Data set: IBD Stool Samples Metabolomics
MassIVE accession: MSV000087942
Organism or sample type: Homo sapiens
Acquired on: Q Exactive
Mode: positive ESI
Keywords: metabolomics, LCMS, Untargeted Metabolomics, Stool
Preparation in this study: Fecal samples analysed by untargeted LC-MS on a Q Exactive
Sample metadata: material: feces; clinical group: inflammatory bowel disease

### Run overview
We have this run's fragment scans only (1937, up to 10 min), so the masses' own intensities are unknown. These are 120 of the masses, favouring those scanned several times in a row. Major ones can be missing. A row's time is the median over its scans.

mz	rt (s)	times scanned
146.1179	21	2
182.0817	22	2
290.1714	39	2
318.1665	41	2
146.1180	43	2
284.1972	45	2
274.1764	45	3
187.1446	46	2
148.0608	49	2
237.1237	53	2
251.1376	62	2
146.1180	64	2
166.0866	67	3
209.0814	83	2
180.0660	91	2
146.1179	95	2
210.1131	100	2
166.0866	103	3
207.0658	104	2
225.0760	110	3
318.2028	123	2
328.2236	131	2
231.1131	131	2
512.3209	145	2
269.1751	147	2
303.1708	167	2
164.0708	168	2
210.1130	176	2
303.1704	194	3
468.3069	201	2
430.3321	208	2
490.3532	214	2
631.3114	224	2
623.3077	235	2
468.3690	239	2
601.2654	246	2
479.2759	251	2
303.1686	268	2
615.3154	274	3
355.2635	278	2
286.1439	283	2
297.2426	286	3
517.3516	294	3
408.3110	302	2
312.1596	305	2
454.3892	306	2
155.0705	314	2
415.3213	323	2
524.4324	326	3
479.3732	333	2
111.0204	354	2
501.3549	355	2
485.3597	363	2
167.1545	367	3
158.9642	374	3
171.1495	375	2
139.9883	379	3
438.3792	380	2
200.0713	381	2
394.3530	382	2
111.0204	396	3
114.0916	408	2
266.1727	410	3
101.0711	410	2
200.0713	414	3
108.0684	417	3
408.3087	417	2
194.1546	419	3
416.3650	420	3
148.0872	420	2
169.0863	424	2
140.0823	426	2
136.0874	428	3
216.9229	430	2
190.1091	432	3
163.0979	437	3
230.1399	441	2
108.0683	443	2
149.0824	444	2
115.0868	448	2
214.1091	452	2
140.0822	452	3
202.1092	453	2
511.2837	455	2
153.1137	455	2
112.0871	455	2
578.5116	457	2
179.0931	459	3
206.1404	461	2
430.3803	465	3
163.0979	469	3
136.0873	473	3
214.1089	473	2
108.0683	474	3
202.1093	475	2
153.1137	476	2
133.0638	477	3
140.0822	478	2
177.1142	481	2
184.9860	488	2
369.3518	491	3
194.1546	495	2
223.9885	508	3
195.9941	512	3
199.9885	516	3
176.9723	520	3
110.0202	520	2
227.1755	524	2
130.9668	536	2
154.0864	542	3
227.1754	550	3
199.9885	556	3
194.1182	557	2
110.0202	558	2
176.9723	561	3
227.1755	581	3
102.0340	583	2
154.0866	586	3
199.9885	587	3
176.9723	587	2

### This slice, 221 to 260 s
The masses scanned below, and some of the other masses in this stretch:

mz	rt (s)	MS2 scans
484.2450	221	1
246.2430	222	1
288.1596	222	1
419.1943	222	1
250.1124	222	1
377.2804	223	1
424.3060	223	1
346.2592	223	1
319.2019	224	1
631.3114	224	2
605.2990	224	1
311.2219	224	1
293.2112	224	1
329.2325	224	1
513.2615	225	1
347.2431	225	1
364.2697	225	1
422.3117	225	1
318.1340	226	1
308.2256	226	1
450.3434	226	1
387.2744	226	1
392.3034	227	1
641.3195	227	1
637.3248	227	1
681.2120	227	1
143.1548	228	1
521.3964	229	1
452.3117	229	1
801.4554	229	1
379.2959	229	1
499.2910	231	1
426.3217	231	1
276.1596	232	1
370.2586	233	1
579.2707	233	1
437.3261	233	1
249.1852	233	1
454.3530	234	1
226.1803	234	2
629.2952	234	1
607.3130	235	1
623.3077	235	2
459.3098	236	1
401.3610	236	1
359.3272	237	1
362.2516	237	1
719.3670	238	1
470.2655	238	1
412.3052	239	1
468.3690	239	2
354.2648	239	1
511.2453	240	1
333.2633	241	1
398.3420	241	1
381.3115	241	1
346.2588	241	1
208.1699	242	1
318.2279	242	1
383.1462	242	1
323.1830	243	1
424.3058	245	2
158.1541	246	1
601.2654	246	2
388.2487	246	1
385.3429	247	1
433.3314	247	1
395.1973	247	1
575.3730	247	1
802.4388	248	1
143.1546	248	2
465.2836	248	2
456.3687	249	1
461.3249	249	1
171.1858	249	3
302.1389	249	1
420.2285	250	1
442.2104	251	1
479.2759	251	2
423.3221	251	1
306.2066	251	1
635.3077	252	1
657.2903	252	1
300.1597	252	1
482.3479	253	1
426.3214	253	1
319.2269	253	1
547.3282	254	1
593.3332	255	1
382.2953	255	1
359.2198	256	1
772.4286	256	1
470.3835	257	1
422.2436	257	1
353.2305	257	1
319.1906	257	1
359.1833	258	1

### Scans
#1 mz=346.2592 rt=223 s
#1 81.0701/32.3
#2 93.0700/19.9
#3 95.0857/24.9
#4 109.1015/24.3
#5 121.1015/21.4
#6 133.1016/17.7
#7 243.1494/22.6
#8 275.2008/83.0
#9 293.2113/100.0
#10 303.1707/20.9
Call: A weak lead: FA 18:2;O3, C18H32O5, [M+NH4]+.
Peak formulas, by exact mass:
  m/z 81.0701 C6H9+
  m/z 93.0700 C7H9+
  m/z 95.0857 C7H11+
  m/z 109.1015 C8H13+
  m/z 121.1015 C9H13+
  m/z 133.1016 C10H13+
  m/z 275.2008 C18H27O2+
  m/z 293.2113 C18H29O3+ loss of 2 H2O + NH3

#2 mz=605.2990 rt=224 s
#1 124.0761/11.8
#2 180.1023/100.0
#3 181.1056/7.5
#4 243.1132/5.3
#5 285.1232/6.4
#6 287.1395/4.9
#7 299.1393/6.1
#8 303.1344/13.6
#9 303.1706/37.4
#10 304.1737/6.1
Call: Ion formula C33H41N4O7+; adduct and structure open.
Peak formulas, by exact mass:
  m/z 124.0761 C7H10NO+
  m/z 180.1023 C10H14NO2+
  m/z 243.1132 C14H15N2O2+
  m/z 285.1232 C16H17N2O3+
  m/z 287.1395 C16H19N2O3+
  m/z 299.1393 C17H19N2O3+
  m/z 303.1344 C16H19N2O4+
  m/z 303.1706 C17H23N2O3+

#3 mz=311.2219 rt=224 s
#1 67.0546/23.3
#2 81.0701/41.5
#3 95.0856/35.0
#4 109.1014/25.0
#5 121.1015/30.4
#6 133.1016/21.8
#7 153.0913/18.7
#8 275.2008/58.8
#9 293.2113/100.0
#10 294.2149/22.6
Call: Comes out with scan 1, and together they fit one molecule, C18H32O5, as [M+NH4]+ there and [M+H-H2O]+ here. So this ion is probably C18H31O4+.
Peak formulas, by exact mass:
  m/z 67.0546 C5H7+
  m/z 81.0701 C6H9+
  m/z 95.0856 C7H11+
  m/z 109.1014 C8H13+
  m/z 121.1015 C9H13+
  m/z 133.1016 C10H13+
  m/z 153.0913 C9H13O2+
  m/z 275.2008 C18H27O2+ loss of 2 H2O
  m/z 293.2113 C18H29O3+ loss of H2O

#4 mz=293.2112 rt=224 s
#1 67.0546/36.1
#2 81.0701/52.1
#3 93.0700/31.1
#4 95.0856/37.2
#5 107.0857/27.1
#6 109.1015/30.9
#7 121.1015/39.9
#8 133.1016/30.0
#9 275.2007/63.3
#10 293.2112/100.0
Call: Elutes with scan 1, and together they fit one molecule, C18H32O5, as [M+NH4]+ there and [M+H-2H2O]+ here. That would make the ion C18H29O3+.
Peak formulas, by exact mass:
  m/z 67.0546 C5H7+
  m/z 81.0701 C6H9+
  m/z 93.0700 C7H9+
  m/z 95.0856 C7H11+
  m/z 107.0857 C8H11+
  m/z 109.1015 C8H13+
  m/z 121.1015 C9H13+
  m/z 133.1016 C10H13+
  m/z 275.2007 C18H27O2+ loss of H2O
  m/z 293.2112 C18H29O3+ (precursor)

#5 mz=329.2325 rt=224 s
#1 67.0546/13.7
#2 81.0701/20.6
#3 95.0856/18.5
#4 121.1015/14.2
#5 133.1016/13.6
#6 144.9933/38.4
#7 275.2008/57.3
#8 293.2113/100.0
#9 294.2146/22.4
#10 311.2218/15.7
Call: Appears at about the same time as scan 1, and together they fit one molecule, C18H32O5, as [M+NH4]+ there and [M+H]+ here. The ion is then C18H33O5+.
Peak formulas, by exact mass:
  m/z 67.0546 C5H7+
  m/z 81.0701 C6H9+
  m/z 95.0856 C7H11+
  m/z 121.1015 C9H13+
  m/z 133.1016 C10H13+
  m/z 275.2008 C18H27O2+ loss of 3 H2O
  m/z 293.2113 C18H29O3+ loss of 2 H2O
  m/z 311.2218 C18H31O4+ loss of H2O

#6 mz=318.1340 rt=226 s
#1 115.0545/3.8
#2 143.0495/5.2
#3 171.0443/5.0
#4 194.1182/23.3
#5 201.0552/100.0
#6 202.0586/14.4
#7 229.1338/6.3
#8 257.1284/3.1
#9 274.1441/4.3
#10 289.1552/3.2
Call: Likely formula C17H19NO5 ([M+H]+, ion C17H20NO5+).
Peak formulas, by exact mass:
  m/z 143.0495 C10H7O+
  m/z 171.0443 C11H7O2+
  m/z 194.1182 C11H16NO2+
  m/z 201.0552 C12H9O3+
  m/z 274.1441 C16H20NO3+ loss of CO2
Chance of each structure for C17H19NO5 [M+H]+:
  CC(C)C(NC(=O)C=CC=Cc1ccc2c(c1)OCO2)C(=O)O (23%)
  CC(CCNC(=O)C=CC=Cc1ccc2c(c1)OCO2)C(=O)O (in silico) (6%)
  other (71%)

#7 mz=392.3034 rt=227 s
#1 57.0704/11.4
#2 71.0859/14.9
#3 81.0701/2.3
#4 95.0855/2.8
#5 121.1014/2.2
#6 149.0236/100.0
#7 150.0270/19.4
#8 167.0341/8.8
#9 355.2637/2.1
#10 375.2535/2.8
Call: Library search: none. No formula scored well. Small ions: 71.0859 C5H11+, 57.0704 C4H9+.

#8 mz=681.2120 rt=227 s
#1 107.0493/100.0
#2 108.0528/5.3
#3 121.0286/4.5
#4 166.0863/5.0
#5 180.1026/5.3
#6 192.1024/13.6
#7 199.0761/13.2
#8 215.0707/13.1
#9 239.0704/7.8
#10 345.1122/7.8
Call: Ion formula C42H33O9+; adduct and structure open.
Peak formulas, by exact mass:
  m/z 107.0493 C7H7O+
  m/z 121.0286 C7H5O2+
  m/z 199.0761 C13H11O2+
  m/z 215.0707 C13H11O3+
  m/z 239.0704 C15H11O3+
  m/z 345.1122 C22H17O4+

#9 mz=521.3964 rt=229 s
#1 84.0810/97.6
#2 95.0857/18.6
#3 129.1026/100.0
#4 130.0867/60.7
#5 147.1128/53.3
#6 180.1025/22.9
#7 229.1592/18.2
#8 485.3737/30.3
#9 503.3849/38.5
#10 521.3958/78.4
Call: Likely formula C30H52N2O5 ([M+H]+, ion C30H53N2O5+).
Peak formulas, by exact mass:
  m/z 84.0810 C5H10N+
  m/z 95.0857 C7H11+
  m/z 129.1026 C6H13N2O+
  m/z 130.0867 C6H12NO2+
  m/z 147.1128 C6H15N2O2+
  m/z 180.1025 C10H14NO2+
  m/z 229.1592 C16H21O+
  m/z 485.3737 C30H49N2O3+ loss of 2 H2O
  m/z 503.3849 C30H51N2O4+ loss of H2O
  m/z 521.3958 C30H53N2O5+ (precursor)

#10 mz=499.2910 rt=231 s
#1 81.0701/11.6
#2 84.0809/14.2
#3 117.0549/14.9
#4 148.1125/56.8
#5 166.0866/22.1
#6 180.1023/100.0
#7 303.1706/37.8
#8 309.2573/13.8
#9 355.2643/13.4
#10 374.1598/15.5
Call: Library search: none. No formula scored well. Small ions: 166.0866 C9H12NO2+, 148.1125 C10H14N+, 117.0549 C5H9O3+, 84.0809 C5H10N+, 81.0701 C6H9+.

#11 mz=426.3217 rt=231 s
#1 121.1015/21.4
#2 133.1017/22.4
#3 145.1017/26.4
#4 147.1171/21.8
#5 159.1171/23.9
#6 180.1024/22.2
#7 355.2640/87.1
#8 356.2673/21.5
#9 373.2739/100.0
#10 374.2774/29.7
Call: Ion formula C24H44NO5+; adduct and structure open.
Peak formulas, by exact mass:
  m/z 121.1015 C9H13+
  m/z 133.1017 C10H13+
  m/z 145.1017 C11H13+
  m/z 147.1171 C11H15+
  m/z 159.1171 C12H15+
  m/z 180.1024 C10H14NO2+
  m/z 355.2640 C24H35O2+
  m/z 373.2739 C24H37O3+ loss of 2 H2O + NH3

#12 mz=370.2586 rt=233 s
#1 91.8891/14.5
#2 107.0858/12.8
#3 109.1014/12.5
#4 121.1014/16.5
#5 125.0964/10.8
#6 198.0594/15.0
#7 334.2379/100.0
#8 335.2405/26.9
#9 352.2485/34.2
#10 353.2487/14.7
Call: Ion formula C20H36NO5+; adduct and structure open.
Peak formulas, by exact mass:
  m/z 107.0858 C8H11+
  m/z 109.1014 C8H13+
  m/z 121.1014 C9H13+
  m/z 125.0964 C8H13O+
  m/z 334.2379 C20H32NO3+ loss of 2 H2O
  m/z 352.2485 C20H34NO4+ loss of H2O

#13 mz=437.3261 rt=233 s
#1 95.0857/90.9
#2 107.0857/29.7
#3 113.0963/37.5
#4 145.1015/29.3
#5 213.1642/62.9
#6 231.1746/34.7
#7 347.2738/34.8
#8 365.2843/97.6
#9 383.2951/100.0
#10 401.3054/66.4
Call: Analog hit: 5beta-Bufol | CC(CCCC(C)(O)CO)C1CCC2C3C(O)CC4CC(O)CCC4(C)C3CC(O)C12C | [M+H]+ | delta -16.0313 | -CH4. (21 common, 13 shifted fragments) That gives C26H44O5 ([M+H]+). The formula is firmer than the structure.
Peak formulas, by exact mass:
  m/z 95.0857 C7H11+
  m/z 107.0857 C8H11+
  m/z 145.1015 C11H13+
  m/z 213.1642 C16H21+
  m/z 347.2738 C26H35+
  m/z 365.2843 C26H37O+
  m/z 383.2951 C26H39O2+ loss of 3 H2O
  m/z 401.3054 C26H41O3+ loss of 2 H2O

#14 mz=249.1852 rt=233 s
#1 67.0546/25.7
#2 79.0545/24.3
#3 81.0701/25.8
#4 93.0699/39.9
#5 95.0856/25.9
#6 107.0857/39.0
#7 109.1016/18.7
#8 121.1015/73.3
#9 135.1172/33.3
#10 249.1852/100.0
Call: Ion formula C16H25O2+; adduct and structure open.
Peak formulas, by exact mass:
  m/z 67.0546 C5H7+
  m/z 79.0545 C6H7+
  m/z 81.0701 C6H9+
  m/z 93.0699 C7H9+
  m/z 95.0856 C7H11+
  m/z 107.0857 C8H11+
  m/z 109.1016 C8H13+
  m/z 121.1015 C9H13+
  m/z 135.1172 C10H15+
  m/z 249.1852 C16H25O2+ (precursor)

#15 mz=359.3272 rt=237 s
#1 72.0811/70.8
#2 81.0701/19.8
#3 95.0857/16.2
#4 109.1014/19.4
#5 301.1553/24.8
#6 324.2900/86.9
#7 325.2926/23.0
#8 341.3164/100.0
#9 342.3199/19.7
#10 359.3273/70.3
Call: Likely formula C20H42N2O3 ([M+H]+, ion C20H43N2O3+).
Peak formulas, by exact mass:
  m/z 72.0811 C4H10N+
  m/z 81.0701 C6H9+
  m/z 95.0857 C7H11+
  m/z 109.1014 C8H13+
  m/z 324.2900 C20H38NO2+ loss of H2O + NH3
  m/z 341.3164 C20H41N2O2+ loss of H2O
  m/z 359.3273 C20H43N2O3+ (precursor)
Chance of each structure for C20H42N2O3 [M+H]+:
  NCCCCNC(=O)CCCCCCCCC(O)CCCCCCO (in silico) (9%)
  NCCCCNC(=O)CCCCCCCC(O)CCCCCCCO (in silico) (7%)
  other (84%)

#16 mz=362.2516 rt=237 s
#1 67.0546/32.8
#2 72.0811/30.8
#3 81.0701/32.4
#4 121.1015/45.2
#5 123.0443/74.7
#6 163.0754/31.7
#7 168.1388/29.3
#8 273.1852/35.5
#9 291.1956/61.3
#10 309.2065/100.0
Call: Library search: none. No formula scored well. Small ions: 168.1388 C10H18NO+, 123.0443 C7H7O2+, 121.1015 C9H13+, 81.0701 C6H9+, 72.0811 C4H10N+, 67.0546 C5H7+.

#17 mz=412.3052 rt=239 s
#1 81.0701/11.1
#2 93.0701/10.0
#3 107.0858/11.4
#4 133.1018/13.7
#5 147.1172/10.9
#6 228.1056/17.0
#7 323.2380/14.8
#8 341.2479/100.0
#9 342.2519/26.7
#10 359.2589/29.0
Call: Ion formula C23H42NO5+; adduct and structure open.
Peak formulas, by exact mass:
  m/z 81.0701 C6H9+
  m/z 93.0701 C7H9+
  m/z 107.0858 C8H11+
  m/z 133.1018 C10H13+
  m/z 147.1172 C11H15+
  m/z 323.2380 C23H31O+
  m/z 341.2479 C23H33O2+
  m/z 359.2589 C23H35O3+ loss of 2 H2O + NH3

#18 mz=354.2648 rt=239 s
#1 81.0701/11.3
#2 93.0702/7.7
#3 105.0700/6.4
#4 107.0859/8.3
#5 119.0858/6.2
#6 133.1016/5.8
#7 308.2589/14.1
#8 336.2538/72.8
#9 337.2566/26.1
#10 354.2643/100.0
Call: Ion formula probably C20H36NO4+.
Peak formulas, by exact mass:
  m/z 81.0701 C6H9+
  m/z 93.0702 C7H9+
  m/z 105.0700 C8H9+
  m/z 107.0859 C8H11+
  m/z 119.0858 C9H11+
  m/z 133.1016 C10H13+
  m/z 308.2589 C19H34NO2+ loss of CH2O2
  m/z 336.2538 C20H34NO3+ loss of H2O
  m/z 354.2643 C20H36NO4+ (precursor)

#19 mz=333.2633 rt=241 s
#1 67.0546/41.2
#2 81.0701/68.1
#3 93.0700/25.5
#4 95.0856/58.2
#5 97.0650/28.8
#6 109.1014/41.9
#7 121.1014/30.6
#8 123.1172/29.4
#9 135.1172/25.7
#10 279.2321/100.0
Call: Ion formula C18H37O5+; adduct and structure open. Class: Fatty Acyls.
Peak formulas, by exact mass:
  m/z 67.0546 C5H7+
  m/z 81.0701 C6H9+
  m/z 93.0700 C7H9+
  m/z 95.0856 C7H11+
  m/z 97.0650 C6H9O+
  m/z 109.1014 C8H13+
  m/z 121.1014 C9H13+
  m/z 123.1172 C9H15+
  m/z 135.1172 C10H15+
  m/z 279.2321 C18H31O2+ loss of 3 H2O

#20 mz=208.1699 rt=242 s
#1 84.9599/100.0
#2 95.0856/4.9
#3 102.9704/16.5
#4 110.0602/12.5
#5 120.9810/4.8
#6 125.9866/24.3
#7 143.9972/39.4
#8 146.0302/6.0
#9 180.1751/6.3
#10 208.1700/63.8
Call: Ion formula C13H22NO+; adduct and structure open. This ion alone may not settle the call. Some main peaks are unassigned, so the spectrum may be mixed.

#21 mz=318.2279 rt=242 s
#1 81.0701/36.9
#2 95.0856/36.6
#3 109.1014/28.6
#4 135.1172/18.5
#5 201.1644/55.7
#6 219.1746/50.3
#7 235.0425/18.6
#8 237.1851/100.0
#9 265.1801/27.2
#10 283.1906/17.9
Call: Likely formula C16H28O5 ([M+NH4]+, ion C16H32NO5+).
Peak formulas, by exact mass:
  m/z 81.0701 C6H9+
  m/z 95.0856 C7H11+
  m/z 109.1014 C8H13+
  m/z 135.1172 C10H15+
  m/z 201.1644 C15H21+
  m/z 219.1746 C15H23O+
  m/z 237.1851 C15H25O2+
  m/z 265.1801 C16H25O3+ loss of 2 H2O + NH3
  m/z 283.1906 C16H27O4+ loss of H2O + NH3

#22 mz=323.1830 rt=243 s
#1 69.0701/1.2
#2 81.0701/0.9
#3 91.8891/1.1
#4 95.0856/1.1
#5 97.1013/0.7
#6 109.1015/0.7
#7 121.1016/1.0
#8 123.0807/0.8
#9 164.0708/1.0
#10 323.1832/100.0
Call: Elutes with scan 21, and together they fit one molecule, C16H28O5, as [M+NH4]+ there and [M+Na]+ here. So this ion is probably C16H28NaO5+.
Peak formulas, by exact mass:
  m/z 69.0701 C5H9+
  m/z 81.0701 C6H9+
  m/z 95.0856 C7H11+
  m/z 97.1013 C7H13+
  m/z 109.1015 C8H13+
  m/z 121.1016 C9H13+
  m/z 123.0807 C8H11O+
  m/z 323.1832 C16H28NaO5+ (precursor)

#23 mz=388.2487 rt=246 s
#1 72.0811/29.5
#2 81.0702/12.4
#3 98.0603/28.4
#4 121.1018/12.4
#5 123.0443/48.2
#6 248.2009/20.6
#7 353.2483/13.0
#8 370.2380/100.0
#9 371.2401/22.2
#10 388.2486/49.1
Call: Likely formula C23H33NO4 ([M+H]+, ion C23H34NO4+).
Peak formulas, by exact mass:
  m/z 72.0811 C4H10N+
  m/z 81.0702 C6H9+
  m/z 98.0603 C5H8NO+
  m/z 121.1018 C9H13+
  m/z 123.0443 C7H7O2+
  m/z 248.2009 C16H26NO+
  m/z 370.2380 C23H32NO3+ loss of H2O
  m/z 388.2486 C23H34NO4+ (precursor)

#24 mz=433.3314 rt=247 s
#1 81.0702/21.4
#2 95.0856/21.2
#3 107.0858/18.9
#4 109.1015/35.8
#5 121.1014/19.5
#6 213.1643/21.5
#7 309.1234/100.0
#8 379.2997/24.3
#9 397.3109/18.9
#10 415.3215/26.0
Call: Ion formula C27H45O4+; adduct and structure open. Class: Steroids and steroid derivatives.
Peak formulas, by exact mass:
  m/z 81.0702 C6H9+
  m/z 95.0856 C7H11+
  m/z 107.0858 C8H11+
  m/z 109.1015 C8H13+
  m/z 121.1014 C9H13+
  m/z 213.1643 C16H21+
  m/z 379.2997 C27H39O+ loss of 3 H2O
  m/z 397.3109 C27H41O2+ loss of 2 H2O
  m/z 415.3215 C27H43O3+ loss of H2O

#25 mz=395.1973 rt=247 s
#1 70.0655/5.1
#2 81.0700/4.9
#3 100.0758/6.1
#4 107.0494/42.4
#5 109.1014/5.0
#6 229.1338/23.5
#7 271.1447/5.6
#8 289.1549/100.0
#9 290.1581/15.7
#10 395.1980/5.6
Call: Likely formula C23H26N2O4 ([M+H]+, ion C23H27N2O4+).
Peak formulas, by exact mass:
  m/z 70.0655 C4H8N+
  m/z 81.0700 C6H9+
  m/z 100.0758 C5H10NO+
  m/z 107.0494 C7H7O+
  m/z 109.1014 C8H13+
  m/z 229.1338 C14H17N2O+
  m/z 271.1447 C16H19N2O2+
  m/z 289.1549 C16H21N2O3+
  m/z 395.1980 C23H27N2O4+ (precursor)

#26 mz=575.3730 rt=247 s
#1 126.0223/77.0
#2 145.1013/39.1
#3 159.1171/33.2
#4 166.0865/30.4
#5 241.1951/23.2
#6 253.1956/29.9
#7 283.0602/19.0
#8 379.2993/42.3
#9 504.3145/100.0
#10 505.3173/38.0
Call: Tentatively CC(CCCC(C)C1CCC2C3C(O)CC4CC(O)CCC4(C)C3CC(O)C12C)C(=O)NCCS(=O)(=O)O or a related isomer (C29H51NO7S, [M+NH4]+).
Peak formulas, by exact mass:
  m/z 126.0223 C2H8NO3S+
  m/z 145.1013 C11H13+
  m/z 159.1171 C12H15+
  m/z 166.0865 C9H12NO2+
  m/z 241.1951 C18H25+
  m/z 253.1956 C19H25+
  m/z 504.3145 C29H46NO4S+
Chance of each structure for C29H51NO7S [M+NH4]+:
  CC(CCCC(C)C1CCC2C3C(O)CC4CC(O)CCC4(C)C3CC(O)C12C)C(=O)NCCS(=O)(=O)O (26%)
  CC(CCCC(C)C1CCC2C3C(O)CC4CC(O)CC(O)C4(C)C3CCC12C)C(=O)NCCS(=O)(=O)O (3%)
  other (71%)

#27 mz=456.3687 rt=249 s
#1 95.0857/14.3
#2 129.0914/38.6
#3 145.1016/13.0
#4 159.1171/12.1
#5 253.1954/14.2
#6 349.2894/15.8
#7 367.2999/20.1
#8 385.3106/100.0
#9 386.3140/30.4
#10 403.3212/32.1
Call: Tentatively CC(O)C(O)CCC(C)C1CCC2C3C(O)CC4CC(O)CCC4(C)C3CC(O)C12C or a related isomer (C26H46O5, [M+NH4]+). Class: Steroids and steroid derivatives.
Peak formulas, by exact mass:
  m/z 95.0857 C7H11+
  m/z 129.0914 C7H13O2+
  m/z 145.1016 C11H13+
  m/z 159.1171 C12H15+
  m/z 367.2999 C26H39O+
  m/z 385.3106 C26H41O2+
  m/z 403.3212 C26H43O3+ loss of 2 H2O + NH3
Chance of each structure for C26H46O5 [M+NH4]+:
  CC(O)C(O)CCC(C)C1CCC2C3C(O)CC4CC(O)CCC4(C)C3CC(O)C12C (22%)
  CC(CCC(O)CCO)C1CCC2C3C(O)CC4CC(O)CCC4(C)C3CC(O)C12C (13%)
  other (65%)

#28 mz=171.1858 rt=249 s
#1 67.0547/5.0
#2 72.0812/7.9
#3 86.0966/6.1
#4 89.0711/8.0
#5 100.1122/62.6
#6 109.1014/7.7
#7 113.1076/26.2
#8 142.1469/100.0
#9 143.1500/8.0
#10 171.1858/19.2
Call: Likely formula C10H22N2 ([M+H]+, ion C10H23N2+).
Peak formulas, by exact mass:
  m/z 67.0547 C5H7+
  m/z 72.0812 C4H10N+ loss of C6H13N
  m/z 86.0966 C5H12N+ loss of C5H11N
  m/z 100.1122 C6H14N+ loss of C4H9N
  m/z 113.1076 C6H13N2+ loss of C4H10
  m/z 171.1858 C10H23N2+ (precursor)
Chance of each structure for C10H22N2 [M+H]+:
  N,N,N',N'-tetraethylethene-1,2-diamine, CCN(C=CN(CC)CC)CC (17%)
  other (83%)

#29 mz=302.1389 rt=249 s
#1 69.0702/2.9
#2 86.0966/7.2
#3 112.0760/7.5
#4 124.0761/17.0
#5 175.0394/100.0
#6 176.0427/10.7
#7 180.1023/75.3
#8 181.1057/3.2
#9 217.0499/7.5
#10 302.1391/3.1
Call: Likely formula C17H19NO4 ([M+H]+, ion C17H20NO4+).
Peak formulas, by exact mass:
  m/z 86.0966 C5H12N+
  m/z 112.0760 C6H10NO+
  m/z 124.0761 C7H10NO+
  m/z 175.0394 C10H7O3+
  m/z 180.1023 C10H14NO2+
  m/z 217.0499 C12H9O4+ loss of C5H11N
  m/z 302.1391 C17H20NO4+ (precursor)
Chance of each structure for C17H19NO4 [M+H]+:
  CC(=O)C(=Cc1ccc2c(c1)OCO2)C(=O)N1CCCCC1 (in silico) (15%)
  other (85%)

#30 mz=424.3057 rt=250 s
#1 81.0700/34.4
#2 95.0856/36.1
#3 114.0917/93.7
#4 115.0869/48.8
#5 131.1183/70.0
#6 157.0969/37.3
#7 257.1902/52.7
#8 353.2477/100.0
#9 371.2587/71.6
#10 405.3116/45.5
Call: Ion formula C24H42NO5+; adduct and structure open. This scan alone may not settle the call.
Peak formulas, by exact mass:
  m/z 81.0700 C6H9+
  m/z 95.0856 C7H11+
  m/z 353.2477 C24H33O2+
  m/z 371.2587 C24H35O3+ loss of 2 H2O + NH3

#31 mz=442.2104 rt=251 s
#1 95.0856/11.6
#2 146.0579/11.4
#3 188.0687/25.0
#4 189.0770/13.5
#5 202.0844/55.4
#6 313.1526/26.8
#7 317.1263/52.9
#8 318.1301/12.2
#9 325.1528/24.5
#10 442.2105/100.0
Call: Likely formula C25H29N3O3 ([M+Na]+, ion C25H29N3NaO3+).
Peak formulas, by exact mass:
  m/z 95.0856 C7H11+
  m/z 146.0579 C7H9NNaO+
  m/z 188.0687 C9H11NNaO2+
  m/z 189.0770 C9H12NNaO2+•
  m/z 202.0844 C10H13NNaO2+
  m/z 313.1526 C16H22N2NaO3+
  m/z 317.1263 C18H18N2NaO2+
  m/z 325.1528 C17H22N2NaO3+
  m/z 442.2105 C25H29N3NaO3+ (precursor)

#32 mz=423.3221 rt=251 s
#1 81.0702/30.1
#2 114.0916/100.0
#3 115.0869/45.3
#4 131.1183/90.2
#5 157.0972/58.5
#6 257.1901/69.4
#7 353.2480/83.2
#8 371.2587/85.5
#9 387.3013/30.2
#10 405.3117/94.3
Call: Likely formula C24H42N2O4 ([M+H]+, ion C24H43N2O4+).
Peak formulas, by exact mass:
  m/z 81.0702 C6H9+
  m/z 114.0916 C6H12NO+
  m/z 115.0869 C5H11N2O+
  m/z 131.1183 C6H15N2O+
  m/z 157.0972 C7H13N2O2+
  m/z 387.3013 C24H39N2O2+ loss of 2 H2O
  m/z 405.3117 C24H41N2O3+ loss of H2O

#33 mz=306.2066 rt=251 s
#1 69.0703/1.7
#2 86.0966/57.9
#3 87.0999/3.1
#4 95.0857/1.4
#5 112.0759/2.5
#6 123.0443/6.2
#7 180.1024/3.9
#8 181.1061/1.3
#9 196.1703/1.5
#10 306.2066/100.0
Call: Likely formula C18H27NO3 ([M+H]+, ion C18H28NO3+). Class: Piperidines.
Peak formulas, by exact mass:
  m/z 86.0966 C5H12N+
  m/z 112.0759 C6H10NO+
  m/z 123.0443 C7H7O2+
  m/z 180.1024 C10H14NO2+
  m/z 306.2066 C18H28NO3+ (precursor)
Chance of each structure for C18H27NO3 [M+H]+:
  O=C(CCCCCCc1ccc(O)c(O)c1)N1CCCCC1 (in silico) (23%)
  other (77%)

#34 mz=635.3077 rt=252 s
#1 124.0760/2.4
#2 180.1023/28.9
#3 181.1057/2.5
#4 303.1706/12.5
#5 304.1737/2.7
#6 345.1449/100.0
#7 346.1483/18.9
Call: Likely formula C34H42N4O8 ([M+H]+, ion C34H43N4O8+).
Peak formulas, by exact mass:
  m/z 180.1023 C10H14NO2+
  m/z 303.1706 C17H23N2O3+
  m/z 345.1449 C18H21N2O5+

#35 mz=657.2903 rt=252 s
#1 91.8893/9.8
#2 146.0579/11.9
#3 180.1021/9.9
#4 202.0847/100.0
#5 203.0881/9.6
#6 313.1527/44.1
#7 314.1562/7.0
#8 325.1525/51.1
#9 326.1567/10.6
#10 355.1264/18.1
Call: Comes out with scan 34, and together they fit one molecule, C34H42N4O8, as [M+H]+ there and [M+Na]+ here. That would make the ion C34H42N4NaO8+.
Peak formulas, by exact mass:
  m/z 146.0579 C7H9NNaO+
  m/z 180.1021 C10H14NO2+
  m/z 202.0847 C10H13NNaO2+
  m/z 313.1527 C16H22N2NaO3+
  m/z 325.1525 C17H22N2NaO3+

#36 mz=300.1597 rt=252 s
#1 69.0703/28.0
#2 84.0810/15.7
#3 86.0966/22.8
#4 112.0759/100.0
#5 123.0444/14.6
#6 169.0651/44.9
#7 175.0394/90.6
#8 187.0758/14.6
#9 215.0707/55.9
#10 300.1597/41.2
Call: Likely formula C18H21NO3 ([M+H]+, ion C18H22NO3+).
Peak formulas, by exact mass:
  m/z 69.0703 C5H9+
  m/z 84.0810 C5H10N+
  m/z 86.0966 C5H12N+
  m/z 112.0759 C6H10NO+
  m/z 123.0444 C7H7O2+
  m/z 169.0651 C12H9O+
  m/z 175.0394 C10H7O3+
  m/z 187.0758 C12H11O2+
  m/z 215.0707 C13H11O3+ loss of C5H11N
  m/z 300.1597 C18H22NO3+ (precursor)
Chance of each structure for C18H21NO3 [M+H]+:
  O=C(C=CC=CC=Cc1ccc(O)c(O)c1)N1CCCCC1 (45%)
  CC(C=CC(=O)N1CCCCC1)=Cc1ccc2c(c1)OCO2 (4%)
  O=C(CC=CC=Cc1ccc2c(c1)OCO2)N1CCCCC1 (3%)
  other (48%)

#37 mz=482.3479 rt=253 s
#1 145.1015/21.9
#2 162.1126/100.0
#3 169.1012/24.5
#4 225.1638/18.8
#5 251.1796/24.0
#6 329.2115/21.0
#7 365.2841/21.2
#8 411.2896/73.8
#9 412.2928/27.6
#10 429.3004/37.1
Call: Ion formula C27H48NO6+; adduct and structure open.
Peak formulas, by exact mass:
  m/z 145.1015 C11H13+
  m/z 162.1126 C7H16NO3+
  m/z 169.1012 C13H13+
  m/z 225.1638 C17H21+
  m/z 251.1796 C19H23+
  m/z 365.2841 C26H37O+
  m/z 411.2896 C27H39O3+
  m/z 429.3004 C27H41O4+ loss of 2 H2O + NH3

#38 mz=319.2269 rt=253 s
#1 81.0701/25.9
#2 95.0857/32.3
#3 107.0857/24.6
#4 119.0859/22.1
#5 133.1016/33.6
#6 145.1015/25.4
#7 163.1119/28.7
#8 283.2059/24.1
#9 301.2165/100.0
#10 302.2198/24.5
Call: Ion formula C20H31O3+; adduct and structure open.
Peak formulas, by exact mass:
  m/z 81.0701 C6H9+
  m/z 95.0857 C7H11+
  m/z 107.0857 C8H11+
  m/z 119.0859 C9H11+
  m/z 133.1016 C10H13+
  m/z 145.1015 C11H13+
  m/z 163.1119 C11H15O+
  m/z 283.2059 C20H27O+ loss of 2 H2O
  m/z 301.2165 C20H29O2+ loss of H2O

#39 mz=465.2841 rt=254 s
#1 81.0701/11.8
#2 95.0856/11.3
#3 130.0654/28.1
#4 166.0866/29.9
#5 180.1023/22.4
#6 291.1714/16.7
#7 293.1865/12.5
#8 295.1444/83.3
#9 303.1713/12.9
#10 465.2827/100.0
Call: Ion formula probably C24H42NaO7+. This ion alone may not settle the call. Some main peaks are unassigned, so the spectrum may be mixed.

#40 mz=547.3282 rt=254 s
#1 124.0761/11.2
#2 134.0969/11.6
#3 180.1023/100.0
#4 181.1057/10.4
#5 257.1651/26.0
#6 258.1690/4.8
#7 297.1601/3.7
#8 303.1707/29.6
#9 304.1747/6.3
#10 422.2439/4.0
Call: Ion formula probably C32H43N4O4+.
Peak formulas, by exact mass:
  m/z 124.0761 C7H10NO+
  m/z 134.0969 C9H12N+
  m/z 180.1023 C10H14NO2+
  m/z 257.1651 C16H21N2O+
  m/z 303.1707 C17H23N2O3+
  m/z 422.2439 C25H32N3O3+

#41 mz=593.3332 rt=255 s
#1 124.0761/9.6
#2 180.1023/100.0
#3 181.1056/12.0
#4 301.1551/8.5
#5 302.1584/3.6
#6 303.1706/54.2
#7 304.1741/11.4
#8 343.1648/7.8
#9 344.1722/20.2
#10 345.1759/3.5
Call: Tentatively Urobilinogen, CCC1=C(C)C(Cc2[nH]c(Cc3[nH]c(CC4NC(=O)C(C)=C4CC)c(C)c3CCC(=O)O)c(CCC(=O)O)c2C)NC1=O (C33H44N4O6, [M+H]+). Class: Tetrapyrroles and derivatives.
Peak formulas, by exact mass:
  m/z 124.0761 C7H10NO+
  m/z 180.1023 C10H14NO2+
  m/z 301.1551 C17H21N2O3+
  m/z 303.1706 C17H23N2O3+
Chance of each structure for C33H44N4O6 [M+H]+:
  Urobilinogen, CCC1=C(C)C(Cc2[nH]c(Cc3[nH]c(CC4NC(=O)C(C)=C4CC)c(C)c3CCC(=O)O)c(CCC(=O)O)c2C)NC1=O (63%)
  CCC1=C(C)C(Cc2[nH]c(Cc3[nH]c(CC4NC(=O)C(CC)=C4C)c(C)c3CCC(=O)O)c(CCC(=O)O)c2C)NC1=O (6%)
  other (31%)

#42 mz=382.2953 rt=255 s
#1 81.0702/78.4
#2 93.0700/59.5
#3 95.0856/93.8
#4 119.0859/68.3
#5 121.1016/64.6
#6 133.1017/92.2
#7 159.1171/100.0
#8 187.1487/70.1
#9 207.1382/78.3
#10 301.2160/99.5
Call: Ion formula probably C22H40NO4+.
Peak formulas, by exact mass:
  m/z 81.0702 C6H9+
  m/z 93.0700 C7H9+
  m/z 95.0856 C7H11+
  m/z 119.0859 C9H11+
  m/z 121.1016 C9H13+
  m/z 133.1017 C10H13+
  m/z 159.1171 C12H15+
  m/z 187.1487 C14H19+
  m/z 207.1382 C13H19O2+
  m/z 301.2160 C20H29O2+

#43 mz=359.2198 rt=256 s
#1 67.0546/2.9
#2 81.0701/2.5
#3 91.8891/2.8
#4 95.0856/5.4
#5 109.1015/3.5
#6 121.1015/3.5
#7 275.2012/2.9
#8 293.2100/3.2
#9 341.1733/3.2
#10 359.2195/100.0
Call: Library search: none. No formula scored well. Small ions: 121.1015 C9H13+, 109.1015 C8H13+, 95.0856 C7H11+, 81.0701 C6H9+, 67.0546 C5H7+.

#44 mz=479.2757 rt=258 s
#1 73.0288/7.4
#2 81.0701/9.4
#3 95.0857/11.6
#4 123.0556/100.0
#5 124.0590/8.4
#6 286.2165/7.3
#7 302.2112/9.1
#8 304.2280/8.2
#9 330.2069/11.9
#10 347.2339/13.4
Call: Ion formula probably C25H39N2O7+.
Peak formulas, by exact mass:
  m/z 73.0288 C3H5O2+
  m/z 81.0701 C6H9+
  m/z 95.0857 C7H11+
  m/z 123.0556 C6H7N2O+
  m/z 286.2165 C19H28NO+
  m/z 302.2112 C19H28NO2+
  m/z 304.2280 C19H30NO2+
  m/z 330.2069 C20H28NO3+
  m/z 347.2339 C20H31N2O3+

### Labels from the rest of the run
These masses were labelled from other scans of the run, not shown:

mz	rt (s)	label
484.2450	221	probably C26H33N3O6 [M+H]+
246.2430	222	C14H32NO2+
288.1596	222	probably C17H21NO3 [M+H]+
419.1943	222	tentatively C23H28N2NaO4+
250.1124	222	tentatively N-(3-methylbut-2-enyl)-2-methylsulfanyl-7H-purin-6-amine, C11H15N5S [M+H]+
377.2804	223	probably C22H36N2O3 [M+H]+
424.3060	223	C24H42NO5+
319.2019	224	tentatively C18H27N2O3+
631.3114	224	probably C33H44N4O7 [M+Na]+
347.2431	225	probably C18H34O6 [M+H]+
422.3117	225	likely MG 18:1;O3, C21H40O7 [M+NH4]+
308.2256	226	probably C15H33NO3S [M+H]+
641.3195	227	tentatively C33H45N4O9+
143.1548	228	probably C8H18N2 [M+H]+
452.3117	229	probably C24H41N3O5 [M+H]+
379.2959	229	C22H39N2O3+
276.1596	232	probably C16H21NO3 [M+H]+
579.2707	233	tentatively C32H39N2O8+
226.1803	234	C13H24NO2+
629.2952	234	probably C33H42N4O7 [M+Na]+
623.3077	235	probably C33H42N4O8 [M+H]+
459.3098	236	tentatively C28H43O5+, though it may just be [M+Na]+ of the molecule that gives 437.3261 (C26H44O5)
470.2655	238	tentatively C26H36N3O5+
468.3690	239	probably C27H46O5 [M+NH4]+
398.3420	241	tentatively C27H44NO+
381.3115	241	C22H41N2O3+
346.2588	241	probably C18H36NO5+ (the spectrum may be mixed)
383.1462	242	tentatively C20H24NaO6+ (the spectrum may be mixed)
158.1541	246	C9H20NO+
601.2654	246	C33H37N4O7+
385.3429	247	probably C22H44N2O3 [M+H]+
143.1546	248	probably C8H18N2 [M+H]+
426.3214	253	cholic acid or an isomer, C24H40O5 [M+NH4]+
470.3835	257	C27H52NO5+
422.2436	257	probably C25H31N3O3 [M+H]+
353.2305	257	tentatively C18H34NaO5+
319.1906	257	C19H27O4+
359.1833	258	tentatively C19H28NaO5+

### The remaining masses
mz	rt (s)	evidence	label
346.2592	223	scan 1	tentatively FA 18:2;O3, C18H32O5 [M+NH4]+
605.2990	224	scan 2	C33H41N4O7+
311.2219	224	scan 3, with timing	probably [M+H-H2O]+ of the molecule that gives 346.2592 (tentatively FA 18:2;O3)
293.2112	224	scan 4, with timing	probably [M+H-2H2O]+ of the molecule that gives 346.2592 (tentatively FA 18:2;O3)
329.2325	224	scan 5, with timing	probably [M+H]+ of the molecule that gives 346.2592 (tentatively FA 18:2;O3)
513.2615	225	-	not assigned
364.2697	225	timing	probably [M+NH4]+ of the molecule that gives 347.2431 (C18H34O6)
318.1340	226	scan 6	probably C17H19NO5 [M+H]+
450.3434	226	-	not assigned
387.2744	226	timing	probably [M+H-H2O]+ of the molecule that gives 422.3117 (likely MG 18:1;O3)
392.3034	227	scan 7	not assigned
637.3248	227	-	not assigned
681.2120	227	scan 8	C42H33O9+
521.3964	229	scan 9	probably C30H52N2O5 [M+H]+
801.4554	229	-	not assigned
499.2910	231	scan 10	not assigned
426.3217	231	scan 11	C24H44NO5+
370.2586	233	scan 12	C20H36NO5+
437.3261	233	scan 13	probably C26H44O5 [M+H]+
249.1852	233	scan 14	C16H25O2+
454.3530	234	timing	probably [M+NH4]+ of the molecule that gives 437.3261 (C26H44O5)
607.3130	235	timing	probably [M+H]+ of the molecule that gives 629.2952 (C33H42N4O7)
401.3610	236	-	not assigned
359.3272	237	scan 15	probably C20H42N2O3 [M+H]+
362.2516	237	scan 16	not assigned
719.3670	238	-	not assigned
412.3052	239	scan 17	C23H42NO5+
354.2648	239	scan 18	tentatively C20H36NO4+
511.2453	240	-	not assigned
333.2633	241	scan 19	C18H37O5+
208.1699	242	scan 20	probably C13H22NO+ (the spectrum may be mixed)
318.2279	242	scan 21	probably C16H28O5 [M+NH4]+
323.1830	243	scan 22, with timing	probably [M+Na]+ of the molecule that gives 318.2279 (C16H28O5)
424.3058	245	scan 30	probably C24H42NO5+
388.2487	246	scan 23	probably C23H33NO4 [M+H]+
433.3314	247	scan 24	C27H45O4+
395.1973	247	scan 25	probably C23H26N2O4 [M+H]+
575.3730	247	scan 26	tentatively CC(CCCC(C)C1CCC2C3C(O)CC4CC(O)CCC4(C)C3CC(O)C12C)C(=O)NCCS(=O)(=O)O or an isomer, C29H51NO7S [M+NH4]+
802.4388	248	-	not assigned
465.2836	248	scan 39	tentatively C24H42NaO7+ (the spectrum may be mixed)
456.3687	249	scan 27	tentatively CC(O)C(O)CCC(C)C1CCC2C3C(O)CC4CC(O)CCC4(C)C3CC(O)C12C or an isomer, C26H46O5 [M+NH4]+
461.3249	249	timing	probably [M+Na]+ of the molecule that gives 456.3687 (C26H46O5)
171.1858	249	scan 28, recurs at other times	probably C10H22N2 [M+H]+ (perhaps background, or a peak's tail)
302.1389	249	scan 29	probably C17H19NO4 [M+H]+
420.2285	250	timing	probably [M+H]+ of the molecule that gives 442.2104 (C25H29N3O3)
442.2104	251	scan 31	probably C25H29N3O3 [M+Na]+
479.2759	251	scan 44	tentatively C25H39N2O7+
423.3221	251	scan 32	probably C24H42N2O4 [M+H]+
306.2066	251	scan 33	probably C18H27NO3 [M+H]+
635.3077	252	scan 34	probably C34H42N4O8 [M+H]+
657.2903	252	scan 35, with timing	probably [M+Na]+ of the molecule that gives 635.3077 (C34H42N4O8)
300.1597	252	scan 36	probably C18H21NO3 [M+H]+
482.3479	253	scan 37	C27H48NO6+
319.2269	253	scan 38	C20H31O3+
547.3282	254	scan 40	tentatively C32H43N4O4+
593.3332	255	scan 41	tentatively Urobilinogen, C33H44N4O6 [M+H]+
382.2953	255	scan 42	tentatively C22H40NO4+
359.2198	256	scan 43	not assigned
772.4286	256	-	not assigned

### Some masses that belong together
- At 223 s, 4 masses probably come from one molecule, tentatively FA 18:2;O3 (C18H32O5): 346.2592 [M+NH4]+, 329.2325 [M+H]+, 311.2219 [M+H-H2O]+ and 293.2112 [M+H-2H2O]+.
- At 225 s, 2 masses probably come from one molecule, C18H34O6: 347.2431 [M+H]+ and 364.2697 [M+NH4]+.
- At 225 s, 2 masses probably come from one molecule, likely MG 18:1;O3 (C21H40O7): 422.3117 [M+NH4]+ and 387.2744 [M+H-H2O]+.
- At 233 s, 2 masses probably come from one molecule, C26H44O5: 437.3261 [M+H]+ and 454.3530 [M+NH4]+.
- At 234 s, 2 masses probably come from one molecule, C33H42N4O7: 629.2952 [M+Na]+ and 607.3130 [M+H]+.
- At 242 s, 2 masses probably come from one molecule, C16H28O5: 318.2279 [M+NH4]+ and 323.1830 [M+Na]+.
- At 249 s, 2 masses probably come from one molecule, tentatively CC(O)C(O)CCC(C)C1CCC2C3C(O)CC4CC(O)CCC4(C)C3CC(O)C12C or an isomer (C26H46O5): 456.3687 [M+NH4]+ and 461.3249 [M+Na]+.
- At 251 s, 2 masses probably come from one molecule, C25H29N3O3: 442.2104 [M+Na]+ and 420.2285 [M+H]+.
- At 252 s, 2 masses probably come from one molecule, C34H42N4O8: 635.3077 [M+H]+ and 657.2903 [M+Na]+.